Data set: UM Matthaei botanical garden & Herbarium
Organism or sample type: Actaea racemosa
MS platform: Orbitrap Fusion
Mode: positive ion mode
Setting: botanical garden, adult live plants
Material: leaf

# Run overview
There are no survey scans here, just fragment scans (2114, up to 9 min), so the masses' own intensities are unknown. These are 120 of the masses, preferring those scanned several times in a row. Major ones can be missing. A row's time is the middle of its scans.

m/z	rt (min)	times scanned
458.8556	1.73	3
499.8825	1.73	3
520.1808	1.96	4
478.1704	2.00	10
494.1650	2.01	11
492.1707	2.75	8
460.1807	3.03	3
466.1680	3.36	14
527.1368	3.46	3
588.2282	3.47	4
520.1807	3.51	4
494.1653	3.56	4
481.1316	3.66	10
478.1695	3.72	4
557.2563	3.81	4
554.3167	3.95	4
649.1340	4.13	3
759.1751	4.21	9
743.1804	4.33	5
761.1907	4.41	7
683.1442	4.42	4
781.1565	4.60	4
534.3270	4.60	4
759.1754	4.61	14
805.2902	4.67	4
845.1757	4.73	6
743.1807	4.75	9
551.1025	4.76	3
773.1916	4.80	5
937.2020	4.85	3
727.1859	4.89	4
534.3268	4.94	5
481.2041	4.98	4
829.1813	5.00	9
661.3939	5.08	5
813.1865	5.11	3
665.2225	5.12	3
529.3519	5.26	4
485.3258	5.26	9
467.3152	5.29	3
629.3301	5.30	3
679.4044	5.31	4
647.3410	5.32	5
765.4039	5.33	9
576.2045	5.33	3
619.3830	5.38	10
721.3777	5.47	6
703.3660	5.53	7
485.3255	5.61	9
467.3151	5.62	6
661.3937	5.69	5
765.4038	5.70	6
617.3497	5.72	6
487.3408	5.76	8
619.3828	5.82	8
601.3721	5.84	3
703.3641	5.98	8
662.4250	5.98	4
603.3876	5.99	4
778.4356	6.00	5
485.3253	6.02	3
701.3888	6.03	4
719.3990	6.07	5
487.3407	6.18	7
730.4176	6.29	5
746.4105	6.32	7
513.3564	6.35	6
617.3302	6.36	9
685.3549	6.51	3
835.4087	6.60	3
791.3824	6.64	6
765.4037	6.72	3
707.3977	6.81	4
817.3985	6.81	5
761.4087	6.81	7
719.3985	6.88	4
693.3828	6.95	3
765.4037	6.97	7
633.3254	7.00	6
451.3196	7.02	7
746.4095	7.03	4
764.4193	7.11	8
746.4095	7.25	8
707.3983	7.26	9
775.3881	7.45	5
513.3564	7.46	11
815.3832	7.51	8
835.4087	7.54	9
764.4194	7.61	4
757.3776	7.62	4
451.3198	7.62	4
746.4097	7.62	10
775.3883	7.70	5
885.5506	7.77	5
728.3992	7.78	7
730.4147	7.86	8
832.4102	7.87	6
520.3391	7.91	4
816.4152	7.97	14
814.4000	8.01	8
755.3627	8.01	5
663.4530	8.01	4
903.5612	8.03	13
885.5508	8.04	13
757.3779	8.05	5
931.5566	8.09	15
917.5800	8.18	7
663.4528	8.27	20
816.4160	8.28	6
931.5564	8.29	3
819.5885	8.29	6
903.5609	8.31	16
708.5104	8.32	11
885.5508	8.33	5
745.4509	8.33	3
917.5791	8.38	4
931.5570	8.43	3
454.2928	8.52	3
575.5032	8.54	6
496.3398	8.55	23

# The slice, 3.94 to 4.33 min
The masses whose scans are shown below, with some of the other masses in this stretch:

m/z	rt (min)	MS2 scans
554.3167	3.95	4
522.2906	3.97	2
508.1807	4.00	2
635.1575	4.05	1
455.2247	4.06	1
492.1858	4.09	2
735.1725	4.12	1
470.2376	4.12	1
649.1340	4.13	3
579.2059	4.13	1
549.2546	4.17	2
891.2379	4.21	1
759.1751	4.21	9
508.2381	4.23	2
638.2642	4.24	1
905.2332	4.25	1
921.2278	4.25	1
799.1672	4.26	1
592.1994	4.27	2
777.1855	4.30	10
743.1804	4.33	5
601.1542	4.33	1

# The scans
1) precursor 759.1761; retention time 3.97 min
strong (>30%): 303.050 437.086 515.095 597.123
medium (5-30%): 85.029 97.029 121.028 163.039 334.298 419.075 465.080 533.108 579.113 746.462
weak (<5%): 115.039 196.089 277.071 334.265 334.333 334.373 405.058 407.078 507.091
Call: Tentative composition C35H35O19+. This scan alone may not settle the call.
Peak assignments:
  85.029 C4H5O2+
  97.029 C5H5O2+
  115.039 C5H7O3+
  121.028 C7H5O2+
  163.039 C9H7O3+
  303.050 C15H11O7+
  419.075 C23H15O8+
  437.086 C23H17O9+
  465.080 C24H17O10+
  507.091 C26H19O11+
  515.095 C28H19O10+
  533.108 C28H21O11+
  579.113 C29H23O13+
  597.123 C29H25O14+

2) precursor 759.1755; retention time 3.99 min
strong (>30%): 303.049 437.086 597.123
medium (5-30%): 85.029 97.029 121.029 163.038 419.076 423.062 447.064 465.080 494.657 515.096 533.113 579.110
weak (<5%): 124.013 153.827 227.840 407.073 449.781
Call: C35H35O19+; most likely C35H34O19 as [M+H]+. No structure assigned. Class: Flavonoids. This scan alone may not settle the call.
Peak assignments:
  85.029 C4H5O2+
  97.029 C5H5O2+
  121.029 C7H5O2+
  163.038 C9H7O3+
  303.049 C15H11O7+
  419.076 C23H15O8+
  423.062 C11H19O17+
  437.086 C23H17O9+
  447.064 C13H19O17+
  465.080 C24H17O10+
  515.096 C28H19O10+
  533.113 C21H25O16+
  597.123 C29H25O14+

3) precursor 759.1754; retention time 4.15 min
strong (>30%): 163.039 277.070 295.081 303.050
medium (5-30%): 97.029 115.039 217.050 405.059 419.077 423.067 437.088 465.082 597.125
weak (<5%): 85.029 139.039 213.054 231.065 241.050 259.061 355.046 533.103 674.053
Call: Tentatively O=C(C=Cc1ccc(O)c(O)c1)OC1C(OCC2OC(Oc3c(-c4ccc(O)c(O)c4)oc4cc(O)cc(O)c4c3=O)C(O)C(O)C2O)OCC(O)C1O or a related isomer (C35H34O19, [M+H]+). Class: Flavonoids.
Peak assignments:
  85.029 C4H5O2+
  97.029 C5H5O2+
  115.039 C5H7O3+
  139.039 C7H7O3+
  163.039 C9H7O3+
  217.050 C12H9O4+
  231.065 C13H11O4+
  277.070 C14H13O6+
  295.081 C14H15O7+
  303.050 C15H11O7+
  355.046 C18H11O8+
  405.059 C22H13O8+
  419.077 C23H15O8+
  437.088 C23H17O9+
  465.082 C24H17O10+
  597.125 C29H25O14+

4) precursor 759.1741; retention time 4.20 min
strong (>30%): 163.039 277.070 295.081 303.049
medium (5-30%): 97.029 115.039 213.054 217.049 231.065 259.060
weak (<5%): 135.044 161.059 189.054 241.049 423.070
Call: Tentatively O=C(C=Cc1ccc(O)c(O)c1)OC1C(OCC2OC(Oc3c(-c4ccc(O)c(O)c4)oc4cc(O)cc(O)c4c3=O)C(O)C(O)C2O)OCC(O)C1O or a related isomer (C35H34O19, [M+H]+). Class: Flavonoids.
Peak assignments:
  97.029 C5H5O2+
  115.039 C5H7O3+
  135.044 C8H7O2+
  163.039 C9H7O3+
  189.054 C11H9O3+
  213.054 C13H9O3+
  217.049 C12H9O4+
  231.065 C13H11O4+
  241.049 C14H9O4+
  259.060 C14H11O5+
  277.070 C14H13O6+
  295.081 C14H15O7+
  303.049 C15H11O7+
  423.070 C22H15O9+

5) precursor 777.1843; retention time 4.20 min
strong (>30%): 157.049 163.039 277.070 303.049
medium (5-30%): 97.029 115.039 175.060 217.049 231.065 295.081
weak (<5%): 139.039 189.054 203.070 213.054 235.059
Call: Tentative composition C35H37O20+. Class: Flavonoids.
Peak assignments:
  97.029 C5H5O2+
  115.039 C5H7O3+
  157.049 C7H9O4+
  163.039 C9H7O3+
  175.060 C7H11O5+
  213.054 C13H9O3+
  217.049 C12H9O4+
  231.065 C13H11O4+
  277.070 C14H13O6+
  295.081 C14H15O7+
  303.049 C15H11O7+

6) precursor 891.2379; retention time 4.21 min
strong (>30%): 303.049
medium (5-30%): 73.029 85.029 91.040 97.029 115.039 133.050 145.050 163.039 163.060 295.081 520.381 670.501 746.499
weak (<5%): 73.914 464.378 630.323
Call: C37H47O25+; most likely C37H46O25 as [M+H]+. No structure assigned. Class: Flavonoids.
Peak assignments:
  73.029 C3H5O2+
  85.029 C4H5O2+
  91.040 C3H7O3+
  97.029 C5H5O2+
  115.039 C5H7O3+
  133.050 C5H9O4+
  145.050 C6H9O4+
  163.039 C9H7O3+
  163.060 C6H11O5+
  295.081 C14H15O7+
  303.049 C15H11O7+

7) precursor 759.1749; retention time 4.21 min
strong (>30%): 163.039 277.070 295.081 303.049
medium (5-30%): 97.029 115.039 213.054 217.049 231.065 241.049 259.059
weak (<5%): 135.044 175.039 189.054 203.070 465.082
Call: Tentatively O=C(C=Cc1ccc(O)c(O)c1)OC1C(OCC2OC(Oc3c(-c4ccc(O)c(O)c4)oc4cc(O)cc(O)c4c3=O)C(O)C(O)C2O)OCC(O)C1O or a related isomer (C35H34O19, [M+H]+). Class: Flavonoids.
Peak assignments:
  97.029 C5H5O2+
  115.039 C5H7O3+
  163.039 C9H7O3+
  189.054 C11H9O3+
  203.070 C12H11O3+
  213.054 C13H9O3+
  217.049 C12H9O4+
  231.065 C13H11O4+
  241.049 C14H9O4+
  259.059 C14H11O5+
  277.070 C14H13O6+
  295.081 C14H15O7+
  303.049 C15H11O7+

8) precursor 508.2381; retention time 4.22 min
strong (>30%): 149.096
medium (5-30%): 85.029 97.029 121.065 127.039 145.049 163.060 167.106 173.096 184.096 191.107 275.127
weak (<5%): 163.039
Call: C22H38NO12+; most likely C22H34O12 as [M+NH4]+. No structure assigned.
Peak assignments:
  85.029 C4H5O2+
  97.029 C5H5O2+
  121.065 C8H9O+
  127.039 C6H7O3+
  145.049 C6H9O4+
  149.096 C10H13O+
  163.060 C6H11O5+
  167.106 C10H15O2+
  173.096 C12H13O+
  184.096 C9H14NO3+
  191.107 C12H15O2+
  275.127 C16H19O4+

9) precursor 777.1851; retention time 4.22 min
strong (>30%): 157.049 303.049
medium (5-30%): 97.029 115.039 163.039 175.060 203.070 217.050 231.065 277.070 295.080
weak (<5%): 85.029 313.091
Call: Tentative composition C35H37O20+. Class: Flavonoids.
Peak assignments:
  85.029 C4H5O2+
  97.029 C5H5O2+
  115.039 C5H7O3+
  157.049 C7H9O4+
  163.039 C9H7O3+
  175.060 C7H11O5+
  203.070 C12H11O3+
  217.050 C12H9O4+
  231.065 C13H11O4+
  277.070 C14H13O6+
  295.080 C14H15O7+
  303.049 C15H11O7+
  313.091 C14H17O8+

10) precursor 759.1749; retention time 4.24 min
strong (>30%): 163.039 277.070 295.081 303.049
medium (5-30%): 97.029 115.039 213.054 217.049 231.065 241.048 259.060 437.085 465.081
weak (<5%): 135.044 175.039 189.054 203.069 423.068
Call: Tentatively O=C(C=Cc1ccc(O)c(O)c1)OC1C(OCC2OC(Oc3c(-c4ccc(O)c(O)c4)oc4cc(O)cc(O)c4c3=O)C(O)C(O)C2O)OCC(O)C1O or a related isomer (C35H34O19, [M+H]+). Class: Flavonoids.
Peak assignments:
  97.029 C5H5O2+
  115.039 C5H7O3+
  135.044 C8H7O2+
  163.039 C9H7O3+
  203.069 C12H11O3+
  213.054 C13H9O3+
  217.049 C12H9O4+
  231.065 C13H11O4+
  259.060 C14H11O5+
  277.070 C14H13O6+
  295.081 C14H15O7+
  303.049 C15H11O7+
  437.085 C23H17O9+
  465.081 C24H17O10+

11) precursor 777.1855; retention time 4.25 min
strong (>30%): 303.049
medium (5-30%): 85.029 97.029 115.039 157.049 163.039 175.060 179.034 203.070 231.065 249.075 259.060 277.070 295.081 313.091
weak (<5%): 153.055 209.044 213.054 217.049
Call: Tentative composition C35H37O20+. Class: Flavonoids.
Peak assignments:
  85.029 C4H5O2+
  97.029 C5H5O2+
  115.039 C5H7O3+
  153.055 C8H9O3+
  157.049 C7H9O4+
  163.039 C9H7O3+
  175.060 C7H11O5+
  179.034 C9H7O4+
  203.070 C12H11O3+
  217.049 C12H9O4+
  231.065 C13H11O4+
  249.075 C13H13O5+
  259.060 C14H11O5+
  277.070 C14H13O6+
  295.081 C14H15O7+
  303.049 C15H11O7+
  313.091 C14H17O8+

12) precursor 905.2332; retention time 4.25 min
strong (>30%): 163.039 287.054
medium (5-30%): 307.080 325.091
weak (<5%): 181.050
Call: Tentatively O=C(C=Cc1ccc(O)c(O)c1)OCC1OC(OC2C(Oc3c(-c4ccc(O)cc4)oc4cc(OC5OC(CO)C(O)C(O)C5O)cc(O)c4c3=O)OCC(O)C2O)C(O)C(O)C1O or a related isomer (C41H44O23, [M+H]+). Class: Flavonoids.
Peak assignments:
  163.039 C9H7O3+
  287.054 C15H11O6+
  307.080 C15H15O7+
  325.091 C15H17O8+
Candidates for C41H44O23 [M+H]+, with the chance of each:
  O=C(C=Cc1ccc(O)c(O)c1)OCC1OC(OC2C(Oc3c(-c4ccc(O)cc4)oc4cc(OC5OC(CO)C(O)C(O)C5O)cc(O)c4c3=O)OCC(O)C2O)C(O)C(O)C1O, p=0.36
  something else, p=0.64

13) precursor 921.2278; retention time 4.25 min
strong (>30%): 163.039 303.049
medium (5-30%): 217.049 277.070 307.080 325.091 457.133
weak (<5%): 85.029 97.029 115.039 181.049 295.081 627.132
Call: C41H45O24+; most likely C41H44O24 as [M+H]+. No structure assigned.
Peak assignments:
  163.039 C9H7O3+
  181.049 C9H9O4+
  217.049 C12H9O4+
  277.070 C14H13O6+
  303.049 C15H11O7+
  307.080 C15H15O7+
  325.091 C15H17O8+
  457.133 C20H25O12+
Candidates for C41H44O24 [M+H]+, with the chance of each:
  O=C(C=Cc1ccc(O)c(O)c1)OC1C(OC2C(Oc3c(-c4ccc(O)c(O)c4)oc4cc(OC5OC(CO)C(O)C(O)C5O)cc(O)c4c3=O)OC(CO)C(O)C2O)OCC(O)C1O, p=0.51
  something else, p=0.49

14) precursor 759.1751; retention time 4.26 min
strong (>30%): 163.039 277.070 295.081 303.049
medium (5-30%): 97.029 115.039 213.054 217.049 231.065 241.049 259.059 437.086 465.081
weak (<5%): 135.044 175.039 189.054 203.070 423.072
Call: Tentatively O=C(C=Cc1ccc(O)c(O)c1)OC1C(OCC2OC(Oc3c(-c4ccc(O)c(O)c4)oc4cc(O)cc(O)c4c3=O)C(O)C(O)C2O)OCC(O)C1O or a related isomer (C35H34O19, [M+H]+).
Peak assignments:
  97.029 C5H5O2+
  115.039 C5H7O3+
  135.044 C8H7O2+
  163.039 C9H7O3+
  213.054 C13H9O3+
  217.049 C12H9O4+
  231.065 C13H11O4+
  241.049 C14H9O4+
  259.059 C14H11O5+
  277.070 C14H13O6+
  295.081 C14H15O7+
  303.049 C15H11O7+
  437.086 C23H17O9+
  465.081 C24H17O10+

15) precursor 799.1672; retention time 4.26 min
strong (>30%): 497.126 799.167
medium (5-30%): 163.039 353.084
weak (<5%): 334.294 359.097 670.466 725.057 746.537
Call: C35H36NaO20+; most likely C35H36O20 as [M+Na]+. No structure assigned. Another ion of the same compound would help confirm this.
Peak assignments:
  163.039 C9H7O3+
  353.084 C14H18NaO9+
  799.167 C35H36NaO20+ (precursor)

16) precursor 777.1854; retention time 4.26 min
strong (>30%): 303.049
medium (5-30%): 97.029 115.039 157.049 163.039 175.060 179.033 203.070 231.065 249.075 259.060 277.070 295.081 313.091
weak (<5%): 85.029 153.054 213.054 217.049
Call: Elutes with scan 15, and together they fit one molecule, C35H36O20, as [M+Na]+ there and [M+H]+ here. So this ion is probably C35H37O20+.
Peak assignments:
  85.029 C4H5O2+
  97.029 C5H5O2+
  115.039 C5H7O3+
  157.049 C7H9O4+
  163.039 C9H7O3+
  175.060 C7H11O5+
  179.033 C9H7O4+
  203.070 C12H11O3+
  217.049 C12H9O4+
  231.065 C13H11O4+
  249.075 C13H13O5+
  259.060 C14H11O5+
  277.070 C14H13O6+
  295.081 C14H15O7+
  303.049 C15H11O7+
  313.091 C14H17O8+

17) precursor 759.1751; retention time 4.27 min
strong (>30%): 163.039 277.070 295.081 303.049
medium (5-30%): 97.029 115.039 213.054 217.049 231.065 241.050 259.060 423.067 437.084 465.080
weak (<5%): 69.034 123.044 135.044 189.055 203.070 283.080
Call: Tentatively O=C(C=Cc1ccc(O)c(O)c1)OC1C(OCC2OC(Oc3c(-c4ccc(O)c(O)c4)oc4cc(O)cc(O)c4c3=O)C(O)C(O)C2O)OCC(O)C1O or a related isomer (C35H34O19, [M+H]+). Class: Flavonoids.
Peak assignments:
  97.029 C5H5O2+
  115.039 C5H7O3+
  163.039 C9H7O3+
  189.055 C11H9O3+
  203.070 C12H11O3+
  217.049 C12H9O4+
  231.065 C13H11O4+
  241.050 C14H9O4+
  259.060 C14H11O5+
  277.070 C14H13O6+
  295.081 C14H15O7+
  303.049 C15H11O7+
  465.080 C24H17O10+

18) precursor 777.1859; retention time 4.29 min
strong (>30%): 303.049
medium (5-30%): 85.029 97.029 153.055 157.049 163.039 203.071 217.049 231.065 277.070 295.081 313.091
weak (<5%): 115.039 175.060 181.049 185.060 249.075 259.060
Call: Appears at about the same time as scan 15, and the two masses fit one molecule, C35H36O20, as [M+Na]+ there and [M+H]+ here. From this scan alone: Small ions: 153.055 C8H9O3+, 97.029 C5H5O2+, 85.029 C4H5O2+.

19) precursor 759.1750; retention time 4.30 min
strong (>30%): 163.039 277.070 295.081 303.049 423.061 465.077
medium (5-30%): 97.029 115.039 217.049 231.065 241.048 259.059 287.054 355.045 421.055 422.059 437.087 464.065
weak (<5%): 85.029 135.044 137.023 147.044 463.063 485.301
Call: Tentatively O=C(C=Cc1ccc(O)c(O)c1)OC1C(OCC2OC(Oc3c(-c4ccc(O)c(O)c4)oc4cc(O)cc(O)c4c3=O)C(O)C(O)C2O)OCC(O)C1O or a related isomer (C35H34O19, [M+H]+). Class: Flavonoids.
Peak assignments:
  85.029 C4H5O2+
  97.029 C5H5O2+
  115.039 C5H7O3+
  163.039 C9H7O3+
  217.049 C12H9O4+
  231.065 C13H11O4+
  277.070 C14H13O6+
  287.054 C15H11O6+
  295.081 C14H15O7+
  303.049 C15H11O7+
  355.045 C18H11O8+
  421.055 C22H13O9+
  423.061 C11H19O17+
  437.087 C23H17O9+

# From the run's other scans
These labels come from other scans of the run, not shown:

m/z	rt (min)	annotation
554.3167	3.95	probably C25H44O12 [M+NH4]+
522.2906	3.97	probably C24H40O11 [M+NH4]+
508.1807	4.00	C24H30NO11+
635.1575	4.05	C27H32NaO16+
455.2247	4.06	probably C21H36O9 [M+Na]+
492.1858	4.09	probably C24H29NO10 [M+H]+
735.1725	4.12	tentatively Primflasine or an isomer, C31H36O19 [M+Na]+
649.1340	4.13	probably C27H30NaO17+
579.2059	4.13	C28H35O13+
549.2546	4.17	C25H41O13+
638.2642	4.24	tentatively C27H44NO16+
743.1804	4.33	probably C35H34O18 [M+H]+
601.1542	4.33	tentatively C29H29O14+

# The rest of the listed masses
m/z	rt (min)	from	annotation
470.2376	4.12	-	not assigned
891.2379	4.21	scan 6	probably C37H46O25 [M+H]+
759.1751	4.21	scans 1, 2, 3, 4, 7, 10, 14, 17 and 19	tentatively O=C(C=Cc1ccc(O)c(O)c1)OC1C(OCC2OC(Oc3c(-c4ccc(O)c(O)c4)oc4cc(O)cc(O)c4c3=O)C(O)C(O)C2O)OCC(O)C1O or an isomer, C35H34O19 [M+H]+
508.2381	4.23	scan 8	probably C22H34O12 [M+NH4]+
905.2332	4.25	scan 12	tentatively O=C(C=Cc1ccc(O)c(O)c1)OCC1OC(OC2C(Oc3c(-c4ccc(O)cc4)oc4cc(OC5OC(CO)C(O)C(O)C5O)cc(O)c4c3=O)OCC(O)C2O)C(O)C(O)C1O or an isomer, C41H44O23 [M+H]+
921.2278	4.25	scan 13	probably C41H44O24 [M+H]+
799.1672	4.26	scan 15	probably C35H36O20 [M+Na]+
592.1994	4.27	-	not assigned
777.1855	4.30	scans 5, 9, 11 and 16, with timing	probably [M+H]+ of the molecule that gives 799.1672 (C35H36O20)

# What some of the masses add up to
- At 4.26 min, 2 masses probably come from one molecule, C35H36O20: 799.1672 [M+Na]+ and 777.1855 [M+H]+.